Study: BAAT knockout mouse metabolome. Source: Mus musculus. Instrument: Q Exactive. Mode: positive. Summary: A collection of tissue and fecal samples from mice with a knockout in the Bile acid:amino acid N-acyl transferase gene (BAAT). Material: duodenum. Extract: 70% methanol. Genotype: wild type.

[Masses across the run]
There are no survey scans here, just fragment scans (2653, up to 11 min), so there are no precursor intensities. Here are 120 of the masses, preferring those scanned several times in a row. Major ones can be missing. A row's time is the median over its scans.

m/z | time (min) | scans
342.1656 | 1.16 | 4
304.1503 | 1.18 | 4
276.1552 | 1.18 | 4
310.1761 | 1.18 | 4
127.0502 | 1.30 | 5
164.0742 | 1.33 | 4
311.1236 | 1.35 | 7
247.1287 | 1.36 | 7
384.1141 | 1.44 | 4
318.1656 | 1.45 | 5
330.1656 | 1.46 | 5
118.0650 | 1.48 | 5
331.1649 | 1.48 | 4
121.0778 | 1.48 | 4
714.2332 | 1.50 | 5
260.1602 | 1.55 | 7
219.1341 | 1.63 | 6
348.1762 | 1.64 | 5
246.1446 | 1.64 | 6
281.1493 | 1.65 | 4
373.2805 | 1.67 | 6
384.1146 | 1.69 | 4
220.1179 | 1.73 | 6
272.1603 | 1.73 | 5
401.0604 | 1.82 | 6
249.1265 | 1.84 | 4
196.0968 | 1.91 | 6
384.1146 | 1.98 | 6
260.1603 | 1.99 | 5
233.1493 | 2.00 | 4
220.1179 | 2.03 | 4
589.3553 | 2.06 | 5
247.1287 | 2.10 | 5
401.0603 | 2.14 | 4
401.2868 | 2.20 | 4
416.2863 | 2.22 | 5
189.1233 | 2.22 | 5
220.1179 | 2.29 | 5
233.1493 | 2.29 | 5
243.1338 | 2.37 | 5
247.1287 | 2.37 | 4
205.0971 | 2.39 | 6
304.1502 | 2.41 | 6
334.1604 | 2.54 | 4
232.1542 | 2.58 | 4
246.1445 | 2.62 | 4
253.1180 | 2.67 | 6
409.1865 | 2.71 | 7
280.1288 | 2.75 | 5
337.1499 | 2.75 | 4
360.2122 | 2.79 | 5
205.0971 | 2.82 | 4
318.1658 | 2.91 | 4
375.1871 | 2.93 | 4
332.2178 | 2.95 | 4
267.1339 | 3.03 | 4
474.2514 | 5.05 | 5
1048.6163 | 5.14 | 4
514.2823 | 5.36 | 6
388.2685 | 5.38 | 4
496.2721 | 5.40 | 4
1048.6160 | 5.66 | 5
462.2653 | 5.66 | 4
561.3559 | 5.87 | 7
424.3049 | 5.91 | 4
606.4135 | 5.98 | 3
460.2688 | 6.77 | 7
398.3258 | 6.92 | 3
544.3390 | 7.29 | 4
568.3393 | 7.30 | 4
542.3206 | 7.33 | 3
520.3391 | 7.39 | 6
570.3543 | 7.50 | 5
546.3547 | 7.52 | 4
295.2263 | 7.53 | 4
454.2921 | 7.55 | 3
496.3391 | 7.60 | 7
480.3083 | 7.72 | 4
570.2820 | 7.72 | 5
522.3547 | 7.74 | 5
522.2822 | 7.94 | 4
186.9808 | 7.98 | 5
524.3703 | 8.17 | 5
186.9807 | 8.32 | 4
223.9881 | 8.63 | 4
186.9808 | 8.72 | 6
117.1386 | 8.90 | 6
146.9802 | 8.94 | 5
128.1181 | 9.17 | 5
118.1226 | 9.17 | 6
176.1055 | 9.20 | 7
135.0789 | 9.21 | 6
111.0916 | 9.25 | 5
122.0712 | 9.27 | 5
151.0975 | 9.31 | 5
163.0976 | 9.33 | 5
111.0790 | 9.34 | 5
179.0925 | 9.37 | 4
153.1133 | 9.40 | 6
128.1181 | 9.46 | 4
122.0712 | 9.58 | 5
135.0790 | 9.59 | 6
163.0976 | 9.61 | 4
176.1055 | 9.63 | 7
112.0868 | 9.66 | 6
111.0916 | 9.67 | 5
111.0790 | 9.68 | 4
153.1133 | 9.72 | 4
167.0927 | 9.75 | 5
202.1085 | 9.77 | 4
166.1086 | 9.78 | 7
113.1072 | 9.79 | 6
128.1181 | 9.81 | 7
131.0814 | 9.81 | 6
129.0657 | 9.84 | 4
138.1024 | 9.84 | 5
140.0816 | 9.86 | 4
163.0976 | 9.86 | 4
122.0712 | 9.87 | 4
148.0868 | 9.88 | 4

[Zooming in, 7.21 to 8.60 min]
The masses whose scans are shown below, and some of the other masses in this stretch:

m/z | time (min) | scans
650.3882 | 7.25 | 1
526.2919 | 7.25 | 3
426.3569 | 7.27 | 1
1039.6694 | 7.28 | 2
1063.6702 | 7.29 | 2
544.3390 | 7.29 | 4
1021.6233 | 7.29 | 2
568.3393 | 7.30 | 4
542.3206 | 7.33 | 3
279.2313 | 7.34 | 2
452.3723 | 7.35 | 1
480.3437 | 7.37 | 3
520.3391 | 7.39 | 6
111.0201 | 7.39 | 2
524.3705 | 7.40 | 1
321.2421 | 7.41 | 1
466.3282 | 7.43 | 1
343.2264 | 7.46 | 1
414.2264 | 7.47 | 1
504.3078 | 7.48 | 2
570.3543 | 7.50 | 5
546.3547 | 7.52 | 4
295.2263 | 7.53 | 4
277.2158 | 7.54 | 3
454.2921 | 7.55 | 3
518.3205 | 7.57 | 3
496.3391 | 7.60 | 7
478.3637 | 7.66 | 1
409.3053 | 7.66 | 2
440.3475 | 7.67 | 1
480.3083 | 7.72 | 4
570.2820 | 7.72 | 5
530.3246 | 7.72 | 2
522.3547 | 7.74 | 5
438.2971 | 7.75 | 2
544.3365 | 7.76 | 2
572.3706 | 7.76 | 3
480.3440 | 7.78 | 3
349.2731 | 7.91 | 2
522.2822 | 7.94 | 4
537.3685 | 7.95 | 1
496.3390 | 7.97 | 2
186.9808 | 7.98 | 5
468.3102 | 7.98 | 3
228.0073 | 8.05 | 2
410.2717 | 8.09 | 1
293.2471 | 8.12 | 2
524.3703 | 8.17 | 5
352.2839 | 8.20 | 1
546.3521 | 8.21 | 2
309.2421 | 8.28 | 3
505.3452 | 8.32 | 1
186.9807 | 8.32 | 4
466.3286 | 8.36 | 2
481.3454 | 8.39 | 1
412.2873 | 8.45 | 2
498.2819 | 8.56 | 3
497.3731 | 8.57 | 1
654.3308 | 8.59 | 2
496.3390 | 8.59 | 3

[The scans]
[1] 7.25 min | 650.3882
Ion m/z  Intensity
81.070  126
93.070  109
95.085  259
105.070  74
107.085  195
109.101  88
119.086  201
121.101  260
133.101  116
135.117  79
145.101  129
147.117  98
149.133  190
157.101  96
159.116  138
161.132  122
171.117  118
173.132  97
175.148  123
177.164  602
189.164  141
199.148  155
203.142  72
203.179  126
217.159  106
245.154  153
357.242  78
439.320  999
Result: C35H56NO10+; most likely C35H52O10 as [M+NH4]+. No structure assigned.
Peak assignments: m/z 81.070 C6H9+; m/z 93.070 C7H9+; m/z 95.085 C7H11+; m/z 105.070 C8H9+; m/z 107.085 C8H11+; m/z 109.101 C8H13+; m/z 119.086 C9H11+; m/z 121.101 C9H13+; m/z 133.101 C10H13+; m/z 135.117 C10H15+; m/z 145.101 C11H13+; m/z 147.117 C11H15+; m/z 149.133 C11H17+; m/z 157.101 C12H13+; m/z 159.116 C12H15+; m/z 161.132 C12H17+; m/z 171.117 C13H15+; m/z 173.132 C13H17+; m/z 175.148 C13H19+; m/z 177.164 C13H21+; m/z 189.164 C14H21+; m/z 199.148 C15H19+; m/z 203.142 C14H19O+; m/z 203.179 C15H23+; m/z 217.159 C15H21O+; m/z 245.154 C16H21O2+; m/z 357.242 C23H33O3+; m/z 439.320 C29H43O3+

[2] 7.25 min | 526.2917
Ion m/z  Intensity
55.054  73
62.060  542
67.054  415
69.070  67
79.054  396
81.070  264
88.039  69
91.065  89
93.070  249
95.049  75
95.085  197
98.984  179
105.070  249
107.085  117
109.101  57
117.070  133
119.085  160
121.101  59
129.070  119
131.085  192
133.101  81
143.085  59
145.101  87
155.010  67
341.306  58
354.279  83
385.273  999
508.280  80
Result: Fragments are those of a lysophosphatidylethanolamine. Mass fits LPE 22:6, C27H44NO7P, as [M+H]+. The chain is known only by its carbons and double bonds.
Peak assignments: m/z 55.054 C4H7+; m/z 62.060 C2H8NO+; m/z 67.054 C5H7+; m/z 69.070 C5H9+; m/z 79.054 C6H7+; m/z 81.070 C6H9+; m/z 88.039 C3H6NO2+; m/z 93.070 C7H9+; m/z 95.049 C6H7O+; m/z 95.085 C7H11+; m/z 98.984 H4O4P+; m/z 105.070 C8H9+; m/z 107.085 C8H11+; m/z 109.101 C8H13+; m/z 117.070 C9H9+; m/z 119.085 C9H11+; m/z 121.101 C9H13+; m/z 129.070 C10H9+; m/z 131.085 C10H11+; m/z 133.101 C10H13+; m/z 143.085 C11H11+; m/z 145.101 C11H13+; m/z 155.010 C3H8O5P+; m/z 354.279 C24H36NO+; m/z 385.273 C25H37O3+; m/z 508.280 C27H43NO6P+ (H2O lost)

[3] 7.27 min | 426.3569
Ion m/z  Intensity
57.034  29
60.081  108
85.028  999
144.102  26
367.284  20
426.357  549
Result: Ion formula C25H48NO4+; adduct and structure open. Likely class: Fatty Acyls.
Peak assignments: m/z 60.081 C3H10N+; m/z 85.028 C4H5O2+; m/z 426.357 C25H48NO4+ precursor

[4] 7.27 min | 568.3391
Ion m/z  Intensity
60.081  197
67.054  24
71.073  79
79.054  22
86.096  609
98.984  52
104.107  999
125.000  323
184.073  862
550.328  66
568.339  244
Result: Level 3: LPC 22:6 | C30H50NO7P | [M+H]+. The chain is known only by its carbons and double bonds.
Peak assignments: m/z 60.081 C3H10N+; m/z 86.096 C5H12N+; m/z 98.984 H4O4P+; m/z 104.107 C5H14NO+; m/z 125.000 C2H6O4P+; m/z 184.073 C5H15NO4P+; m/z 550.328 C30H49NO6P+ (H2O lost); m/z 568.339 C30H51NO7P+ precursor

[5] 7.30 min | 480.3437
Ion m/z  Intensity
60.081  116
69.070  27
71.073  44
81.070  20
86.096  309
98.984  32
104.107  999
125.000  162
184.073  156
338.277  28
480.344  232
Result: Ion formula C24H51NO6P+; adduct and structure open. Likely class: Glycerophospholipids.
Peak assignments: m/z 60.081 C3H10N+; m/z 86.096 C5H12N+; m/z 104.107 C5H14NO+; m/z 125.000 C2H6O4P+; m/z 184.073 C5H15NO4P+; m/z 480.344 C24H51NO6P+ precursor

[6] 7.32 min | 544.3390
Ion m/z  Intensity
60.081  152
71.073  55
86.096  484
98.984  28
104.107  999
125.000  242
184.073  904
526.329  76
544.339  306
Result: LPC 20:4, C28H50NO7P, [M+H]+; lysophosphatidylcholine by its class-specific fragments.
Peak assignments: m/z 60.081 C3H10N+; m/z 86.096 C5H12N+; m/z 104.107 C5H14NO+; m/z 125.000 C2H6O4P+; m/z 184.073 C5H15NO4P+; m/z 526.329 C28H49NO6P+ (H2O lost); m/z 544.339 C28H51NO7P+ precursor

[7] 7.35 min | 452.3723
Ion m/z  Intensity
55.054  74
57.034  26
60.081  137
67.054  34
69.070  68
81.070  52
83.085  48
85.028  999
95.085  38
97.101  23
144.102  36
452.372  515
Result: Ion formula C27H50NO4+; adduct and structure open. Likely class: Fatty Acyls.
Peak assignments: m/z 55.054 C4H7+; m/z 60.081 C3H10N+; m/z 69.070 C5H9+; m/z 81.070 C6H9+; m/z 83.085 C6H11+; m/z 85.028 C4H5O2+; m/z 452.372 C27H50NO4+ precursor

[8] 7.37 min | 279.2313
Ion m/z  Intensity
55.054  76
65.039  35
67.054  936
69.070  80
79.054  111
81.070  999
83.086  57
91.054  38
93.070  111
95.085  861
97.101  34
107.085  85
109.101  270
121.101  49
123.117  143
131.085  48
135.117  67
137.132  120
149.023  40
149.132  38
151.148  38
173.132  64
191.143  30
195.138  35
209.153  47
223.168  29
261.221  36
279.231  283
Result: Ion formula C18H31O2+; adduct and structure open. Likely class: Fatty Acyls.
Peak assignments: m/z 55.054 C4H7+; m/z 67.054 C5H7+; m/z 69.070 C5H9+; m/z 79.054 C6H7+; m/z 81.070 C6H9+; m/z 83.086 C6H11+; m/z 93.070 C7H9+; m/z 95.085 C7H11+; m/z 107.085 C8H11+; m/z 109.101 C8H13+; m/z 121.101 C9H13+; m/z 123.117 C9H15+; m/z 131.085 C10H11+; m/z 135.117 C10H15+; m/z 137.132 C10H17+; m/z 209.153 C13H21O2+ (C5H10 lost); m/z 279.231 C18H31O2+ precursor

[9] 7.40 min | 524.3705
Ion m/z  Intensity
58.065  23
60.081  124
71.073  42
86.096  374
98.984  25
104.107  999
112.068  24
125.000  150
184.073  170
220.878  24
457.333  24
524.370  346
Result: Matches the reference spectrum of LPC 18:0: C26H55NO7P, ion [M]+. The spectrum gives chain length, not branching or attachment site. Compound class: lysophosphatidylcholine.
Peak assignments: m/z 60.081 C3H10N+; m/z 86.096 C5H12N+; m/z 104.107 C5H14NO+; m/z 125.000 C2H6O4P+; m/z 184.073 C5H15NO4P+; m/z 524.370 C26H55NO7P+ precursor

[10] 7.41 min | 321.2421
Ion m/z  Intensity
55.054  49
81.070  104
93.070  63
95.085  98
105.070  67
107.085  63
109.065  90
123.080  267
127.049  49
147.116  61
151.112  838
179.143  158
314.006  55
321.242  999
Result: Ion formula C20H33O3+; adduct and structure open.
Peak assignments: m/z 55.054 C4H7+; m/z 81.070 C6H9+; m/z 93.070 C7H9+; m/z 95.085 C7H11+; m/z 105.070 C8H9+; m/z 107.085 C8H11+; m/z 109.065 C7H9O+; m/z 123.080 C8H11O+; m/z 147.116 C11H15+; m/z 151.112 C10H15O+; m/z 179.143 C12H19O+; m/z 321.242 C20H33O3+ precursor

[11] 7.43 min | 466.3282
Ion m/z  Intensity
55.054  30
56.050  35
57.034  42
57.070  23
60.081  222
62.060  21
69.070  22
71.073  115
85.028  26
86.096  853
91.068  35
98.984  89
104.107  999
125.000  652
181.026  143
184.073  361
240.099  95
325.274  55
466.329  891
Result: [M+H]+ of LPC O-15:1, C23H48NO6P.
Peak assignments: m/z 57.034 C3H5O+; m/z 60.081 C3H10N+; m/z 86.096 C5H12N+; m/z 98.984 H4O4P+; m/z 104.107 C5H14NO+; m/z 125.000 C2H6O4P+; m/z 181.026 C5H10O5P+; m/z 184.073 C5H15NO4P+; m/z 240.099 C8H19NO5P+; m/z 325.274 C20H37O3+; m/z 466.329 C23H49NO6P+ precursor

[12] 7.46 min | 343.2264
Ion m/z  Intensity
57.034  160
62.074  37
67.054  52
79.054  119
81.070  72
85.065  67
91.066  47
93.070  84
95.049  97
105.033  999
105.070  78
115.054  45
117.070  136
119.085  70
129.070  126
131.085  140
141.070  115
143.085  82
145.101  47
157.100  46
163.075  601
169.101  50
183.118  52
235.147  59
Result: Ion formula C22H31O3+; adduct and structure open.
Peak assignments: m/z 57.034 C3H5O+; m/z 67.054 C5H7+; m/z 79.054 C6H7+; m/z 81.070 C6H9+; m/z 85.065 C5H9O+; m/z 93.070 C7H9+; m/z 95.049 C6H7O+; m/z 105.033 C7H5O+; m/z 105.070 C8H9+; m/z 115.054 C9H7+; m/z 117.070 C9H9+; m/z 119.085 C9H11+; m/z 129.070 C10H9+; m/z 131.085 C10H11+; m/z 141.070 C11H9+; m/z 143.085 C11H11+; m/z 145.101 C11H13+; m/z 163.075 C10H11O2+; m/z 169.101 C13H13+

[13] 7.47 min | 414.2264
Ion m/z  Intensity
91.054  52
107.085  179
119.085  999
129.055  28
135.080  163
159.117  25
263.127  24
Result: C24H32NO5+; most likely C24H28O5 as [M+NH4]+. No structure assigned.
Peak assignments: m/z 91.054 C7H7+; m/z 107.085 C8H11+; m/z 119.085 C9H11+; m/z 135.080 C9H11O+

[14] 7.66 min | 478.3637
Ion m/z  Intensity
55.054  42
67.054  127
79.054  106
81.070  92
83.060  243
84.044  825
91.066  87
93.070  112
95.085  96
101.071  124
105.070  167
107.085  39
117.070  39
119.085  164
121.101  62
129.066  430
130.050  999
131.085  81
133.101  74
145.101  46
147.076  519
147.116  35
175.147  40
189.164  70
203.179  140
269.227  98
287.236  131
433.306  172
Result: C27H48N3O4+; most likely C27H44N2O4 as [M+NH4]+. No structure assigned. Likely class: Carboxylic acids and derivatives.
Peak assignments: m/z 55.054 C4H7+; m/z 67.054 C5H7+; m/z 79.054 C6H7+; m/z 81.070 C6H9+; m/z 83.060 C4H7N2+; m/z 84.044 C4H6NO+; m/z 93.070 C7H9+; m/z 95.085 C7H11+; m/z 101.071 C4H9N2O+; m/z 105.070 C8H9+; m/z 119.085 C9H11+; m/z 121.101 C9H13+; m/z 129.066 C5H9N2O2+; m/z 130.050 C5H8NO3+; m/z 131.085 C10H11+; m/z 133.101 C10H13+; m/z 145.101 C11H13+; m/z 147.076 C5H11N2O3+; m/z 175.147 C13H19+; m/z 189.164 C14H21+; m/z 203.179 C15H23+; m/z 287.236 C20H31O+; m/z 433.306 C25H41N2O4+ (C2H7N lost)

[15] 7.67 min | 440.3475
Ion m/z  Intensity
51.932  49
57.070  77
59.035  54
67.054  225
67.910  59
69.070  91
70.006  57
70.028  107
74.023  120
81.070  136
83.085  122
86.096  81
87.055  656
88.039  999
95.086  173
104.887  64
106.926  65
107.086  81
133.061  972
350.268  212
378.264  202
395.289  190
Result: C24H46N3O4+; most likely C24H42N2O4 as [M+NH4]+. No structure assigned.
Peak assignments: m/z 57.070 C4H9+; m/z 67.054 C5H7+; m/z 69.070 C5H9+; m/z 70.028 C3H4NO+; m/z 74.023 C2H4NO2+; m/z 81.070 C6H9+; m/z 83.085 C6H11+; m/z 86.096 C5H12N+; m/z 87.055 C3H7N2O+; m/z 88.039 C3H6NO2+; m/z 95.086 C7H11+; m/z 107.086 C8H11+; m/z 133.061 C4H9N2O3+; m/z 350.268 C21H36NO3+ (C3H10N2O lost); m/z 395.289 C22H39N2O4+ (C2H7N lost)

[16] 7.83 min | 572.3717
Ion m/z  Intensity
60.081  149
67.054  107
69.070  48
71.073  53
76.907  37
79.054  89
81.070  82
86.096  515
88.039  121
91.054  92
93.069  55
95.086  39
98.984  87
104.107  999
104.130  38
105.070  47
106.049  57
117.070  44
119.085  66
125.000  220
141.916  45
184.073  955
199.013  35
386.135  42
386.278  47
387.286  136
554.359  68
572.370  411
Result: [M+H]+ of LPC 22:4, C30H54NO7P (rule-based lipid annotation).
Peak assignments: m/z 60.081 C3H10N+; m/z 67.054 C5H7+; m/z 69.070 C5H9+; m/z 79.054 C6H7+; m/z 81.070 C6H9+; m/z 86.096 C5H12N+; m/z 88.039 C3H6NO2+; m/z 91.054 C7H7+; m/z 93.069 C7H9+; m/z 98.984 H4O4P+; m/z 104.107 C5H14NO+; m/z 105.070 C8H9+; m/z 106.049 C3H8NO3+; m/z 117.070 C9H9+; m/z 119.085 C9H11+; m/z 125.000 C2H6O4P+; m/z 184.073 C5H15NO4P+; m/z 554.359 C30H53NO6P+ (H2O lost); m/z 572.370 C30H55NO7P+ precursor

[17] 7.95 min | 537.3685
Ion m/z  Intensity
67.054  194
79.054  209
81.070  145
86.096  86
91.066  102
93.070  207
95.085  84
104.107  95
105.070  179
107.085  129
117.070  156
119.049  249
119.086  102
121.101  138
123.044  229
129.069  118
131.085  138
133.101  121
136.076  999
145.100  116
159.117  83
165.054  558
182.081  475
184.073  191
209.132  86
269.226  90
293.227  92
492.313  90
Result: By mass alone: 159.117 C12H15+, 145.100 C11H13+, 136.076 C8H10NO+, 133.101 C10H13+, 131.085 C10H11+, 129.069 C10H9+, 123.044 C7H7O2+, 121.101 C9H13+, 119.086 C9H11+, 117.070 C9H9+, 107.085 C8H11+, 105.070 C8H9+, 104.107 C5H14NO+, 95.085 C7H11+, 93.070 C7H9+, 86.096 C5H12N+, 81.070 C6H9+, 79.054 C6H7+, 67.054 C5H7+. Ranked ion formulas (unconfirmed): C33H49N2O4+, score 0.41. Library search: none.

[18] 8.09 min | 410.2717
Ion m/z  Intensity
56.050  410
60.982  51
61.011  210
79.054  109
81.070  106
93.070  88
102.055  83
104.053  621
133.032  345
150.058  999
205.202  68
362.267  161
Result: C23H40NO3S+; most likely C23H39NO3S as [M+H]+. No structure assigned. Likely class: Carboxylic acids and derivatives.
Peak assignments: m/z 56.050 C3H6N+; m/z 61.011 C2H5S+; m/z 79.054 C6H7+; m/z 81.070 C6H9+; m/z 93.070 C7H9+; m/z 102.055 C4H8NO2+; m/z 104.053 C4H10NS+; m/z 133.032 C5H9O2S+; m/z 150.058 C5H12NO2S+

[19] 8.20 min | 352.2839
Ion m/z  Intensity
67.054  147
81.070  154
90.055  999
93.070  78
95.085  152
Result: Likely the lipid FA 18:2 amide of alanine (C21H37NO3, [M+H]+).
Peak assignments: m/z 67.054 C5H7+; m/z 81.070 C6H9+; m/z 90.055 C3H8NO2+; m/z 93.070 C7H9+; m/z 95.085 C7H11+

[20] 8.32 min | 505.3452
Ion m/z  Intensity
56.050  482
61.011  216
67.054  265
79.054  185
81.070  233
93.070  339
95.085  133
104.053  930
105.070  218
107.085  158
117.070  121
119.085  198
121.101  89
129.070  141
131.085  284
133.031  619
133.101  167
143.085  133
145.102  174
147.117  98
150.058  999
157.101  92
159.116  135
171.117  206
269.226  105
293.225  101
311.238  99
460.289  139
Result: Ion formula probably C29H49N2O3S+.
Peak assignments: m/z 56.050 C3H6N+; m/z 61.011 C2H5S+; m/z 67.054 C5H7+; m/z 79.054 C6H7+; m/z 81.070 C6H9+; m/z 93.070 C7H9+; m/z 95.085 C7H11+; m/z 104.053 C4H10NS+; m/z 105.070 C8H9+; m/z 107.085 C8H11+; m/z 117.070 C9H9+; m/z 119.085 C9H11+; m/z 121.101 C9H13+; m/z 129.070 C10H9+; m/z 131.085 C10H11+; m/z 133.031 C5H9O2S+; m/z 133.101 C10H13+; m/z 143.085 C11H11+; m/z 145.102 C11H13+; m/z 147.117 C11H15+; m/z 150.058 C5H12NO2S+; m/z 157.101 C12H13+; m/z 159.116 C12H15+; m/z 171.117 C13H15+; m/z 269.226 C20H29+; m/z 293.225 C14H33N2O2S+; m/z 460.289 C27H42NO3S+ (C2H7N lost)

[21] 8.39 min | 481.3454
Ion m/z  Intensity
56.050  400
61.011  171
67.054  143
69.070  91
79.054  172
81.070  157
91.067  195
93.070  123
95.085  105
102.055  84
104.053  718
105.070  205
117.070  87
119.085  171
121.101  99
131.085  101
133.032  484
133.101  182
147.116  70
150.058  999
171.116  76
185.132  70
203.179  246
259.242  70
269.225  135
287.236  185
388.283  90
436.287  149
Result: C27H49N2O3S+; most likely C27H45NO3S as [M+NH4]+. No structure assigned.
Peak assignments: m/z 56.050 C3H6N+; m/z 61.011 C2H5S+; m/z 67.054 C5H7+; m/z 69.070 C5H9+; m/z 79.054 C6H7+; m/z 81.070 C6H9+; m/z 93.070 C7H9+; m/z 95.085 C7H11+; m/z 102.055 C4H8NO2+; m/z 104.053 C4H10NS+; m/z 105.070 C8H9+; m/z 117.070 C9H9+; m/z 119.085 C9H11+; m/z 121.101 C9H13+; m/z 131.085 C10H11+; m/z 133.032 C5H9O2S+; m/z 133.101 C10H13+; m/z 147.116 C11H15+; m/z 150.058 C5H12NO2S+; m/z 171.116 C13H15+; m/z 185.132 C14H17+; m/z 203.179 C15H23+; m/z 259.242 C19H31+; m/z 287.236 C20H31O+; m/z 436.287 C25H42NO3S+ (C2H7N lost)

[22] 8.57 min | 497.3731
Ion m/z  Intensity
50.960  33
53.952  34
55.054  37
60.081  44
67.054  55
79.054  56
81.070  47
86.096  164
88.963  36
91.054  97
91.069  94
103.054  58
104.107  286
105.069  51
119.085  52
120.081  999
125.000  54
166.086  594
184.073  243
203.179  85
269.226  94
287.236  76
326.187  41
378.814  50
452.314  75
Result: A weak lead: FA 22:4 amide of phenylalanine, C31H45NO3, [M+NH4]+.
Peak assignments: m/z 60.081 C3H10N+; m/z 67.054 C5H7+; m/z 79.054 C6H7+; m/z 81.070 C6H9+; m/z 86.096 C5H12N+; m/z 91.054 C7H7+; m/z 103.054 C8H7+; m/z 104.107 C5H14NO+; m/z 105.069 C8H9+; m/z 119.085 C9H11+; m/z 120.081 C8H10N+; m/z 166.086 C9H12NO2+; m/z 203.179 C15H23+; m/z 269.226 C20H29+; m/z 287.236 C20H31O+; m/z 452.314 C29H42NO3+ (C2H7N lost)

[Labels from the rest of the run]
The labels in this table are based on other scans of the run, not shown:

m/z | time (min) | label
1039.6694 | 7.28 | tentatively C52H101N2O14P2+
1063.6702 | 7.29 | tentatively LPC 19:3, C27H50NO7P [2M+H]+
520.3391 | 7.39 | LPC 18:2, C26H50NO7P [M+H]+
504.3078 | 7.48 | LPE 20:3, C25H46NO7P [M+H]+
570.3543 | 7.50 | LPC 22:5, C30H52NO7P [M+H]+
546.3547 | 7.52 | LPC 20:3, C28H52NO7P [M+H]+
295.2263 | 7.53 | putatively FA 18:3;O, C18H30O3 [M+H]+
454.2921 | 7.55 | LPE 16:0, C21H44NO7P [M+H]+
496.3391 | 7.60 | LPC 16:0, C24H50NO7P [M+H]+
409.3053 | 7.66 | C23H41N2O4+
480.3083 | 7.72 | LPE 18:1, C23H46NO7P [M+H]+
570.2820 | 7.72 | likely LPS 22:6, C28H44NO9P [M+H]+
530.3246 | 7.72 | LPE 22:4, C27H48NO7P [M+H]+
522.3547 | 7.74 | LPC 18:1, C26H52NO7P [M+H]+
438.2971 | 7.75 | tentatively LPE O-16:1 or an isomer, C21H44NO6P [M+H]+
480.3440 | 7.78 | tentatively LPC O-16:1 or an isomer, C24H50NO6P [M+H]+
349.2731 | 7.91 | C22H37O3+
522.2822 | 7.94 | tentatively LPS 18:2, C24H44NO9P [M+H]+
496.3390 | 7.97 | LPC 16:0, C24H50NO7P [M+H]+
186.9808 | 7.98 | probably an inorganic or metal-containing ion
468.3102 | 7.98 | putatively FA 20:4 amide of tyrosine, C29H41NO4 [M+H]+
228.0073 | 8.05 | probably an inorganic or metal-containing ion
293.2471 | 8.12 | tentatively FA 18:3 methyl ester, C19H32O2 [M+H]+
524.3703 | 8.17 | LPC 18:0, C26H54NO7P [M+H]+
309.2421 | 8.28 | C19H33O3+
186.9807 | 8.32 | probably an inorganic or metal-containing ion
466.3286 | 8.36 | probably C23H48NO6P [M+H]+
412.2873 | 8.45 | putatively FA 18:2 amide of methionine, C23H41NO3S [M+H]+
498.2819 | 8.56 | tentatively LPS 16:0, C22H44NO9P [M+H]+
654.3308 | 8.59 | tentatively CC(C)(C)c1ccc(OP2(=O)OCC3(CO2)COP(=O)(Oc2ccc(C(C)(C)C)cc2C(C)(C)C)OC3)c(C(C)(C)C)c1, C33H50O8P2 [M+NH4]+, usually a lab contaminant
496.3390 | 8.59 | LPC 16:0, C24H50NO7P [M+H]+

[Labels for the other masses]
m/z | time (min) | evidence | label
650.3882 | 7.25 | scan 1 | probably C35H52O10 [M+NH4]+
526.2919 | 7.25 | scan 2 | LPE 22:6, C27H44NO7P [M+H]+
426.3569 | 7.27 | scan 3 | C25H48NO4+
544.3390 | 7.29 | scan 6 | LPC 20:4, C28H50NO7P [M+H]+
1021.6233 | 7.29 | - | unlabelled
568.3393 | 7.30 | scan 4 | LPC 22:6, C30H50NO7P [M+H]+
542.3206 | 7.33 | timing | probably [M+Na]+ of the molecule that gives 520.3391 (LPC 18:2)
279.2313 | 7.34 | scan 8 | C18H31O2+
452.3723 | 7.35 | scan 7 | C27H50NO4+
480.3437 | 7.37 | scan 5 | C24H51NO6P+
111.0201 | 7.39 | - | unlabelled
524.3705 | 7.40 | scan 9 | putatively LPC 18:0, C26H55NO7P [M]+
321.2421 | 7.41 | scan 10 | C20H33O3+
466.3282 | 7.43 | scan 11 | LPC O-15:1, C23H48NO6P [M+H]+
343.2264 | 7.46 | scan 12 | C22H31O3+
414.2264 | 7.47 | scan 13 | probably C24H28O5 [M+NH4]+
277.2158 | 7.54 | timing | probably [M+H-H2O]+ of the molecule that gives 295.2263 (putatively FA 18:3;O)
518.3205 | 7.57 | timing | probably [M+Na]+ of the molecule that gives 496.3391 (LPC 16:0)
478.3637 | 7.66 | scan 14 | probably C27H44N2O4 [M+NH4]+
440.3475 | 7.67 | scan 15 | probably C24H42N2O4 [M+NH4]+
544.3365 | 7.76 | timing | probably [M+Na]+ of the molecule that gives 522.3547 (LPC 18:1)
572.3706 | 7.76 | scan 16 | LPC 22:4, C30H54NO7P [M+H]+
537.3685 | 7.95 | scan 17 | unlabelled
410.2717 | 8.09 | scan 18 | probably C23H39NO3S [M+H]+
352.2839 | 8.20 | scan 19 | likely FA 18:2 amide of alanine, C21H37NO3 [M+H]+
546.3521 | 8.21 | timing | probably [M+Na]+ of the molecule that gives 524.3703 (LPC 18:0)
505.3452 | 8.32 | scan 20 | tentatively C29H49N2O3S+
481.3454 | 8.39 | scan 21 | probably C27H45NO3S [M+NH4]+
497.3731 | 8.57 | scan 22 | tentatively FA 22:4 amide of phenylalanine, C31H45NO3 [M+NH4]+

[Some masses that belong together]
- At 7.39 min, 2 masses probably come from one molecule, LPC 18:2 (C26H50NO7P): 520.3391 [M+H]+ and 542.3206 [M+Na]+.
- At 7.53 min, 2 masses probably come from one molecule, putatively FA 18:3;O (C18H30O3): 295.2263 [M+H]+ and 277.2158 [M+H-H2O]+.
- At 7.60 min, 2 masses probably come from one molecule, LPC 16:0 (C24H50NO7P): 496.3391 [M+H]+ and 518.3205 [M+Na]+.
- At 7.74 min, 2 masses probably come from one molecule, LPC 18:1 (C26H52NO7P): 522.3547 [M+H]+ and 544.3365 [M+Na]+.
- At 8.17 min, 2 masses probably come from one molecule, LPC 18:0 (C26H54NO7P): 524.3703 [M+H]+ and 546.3521 [M+Na]+.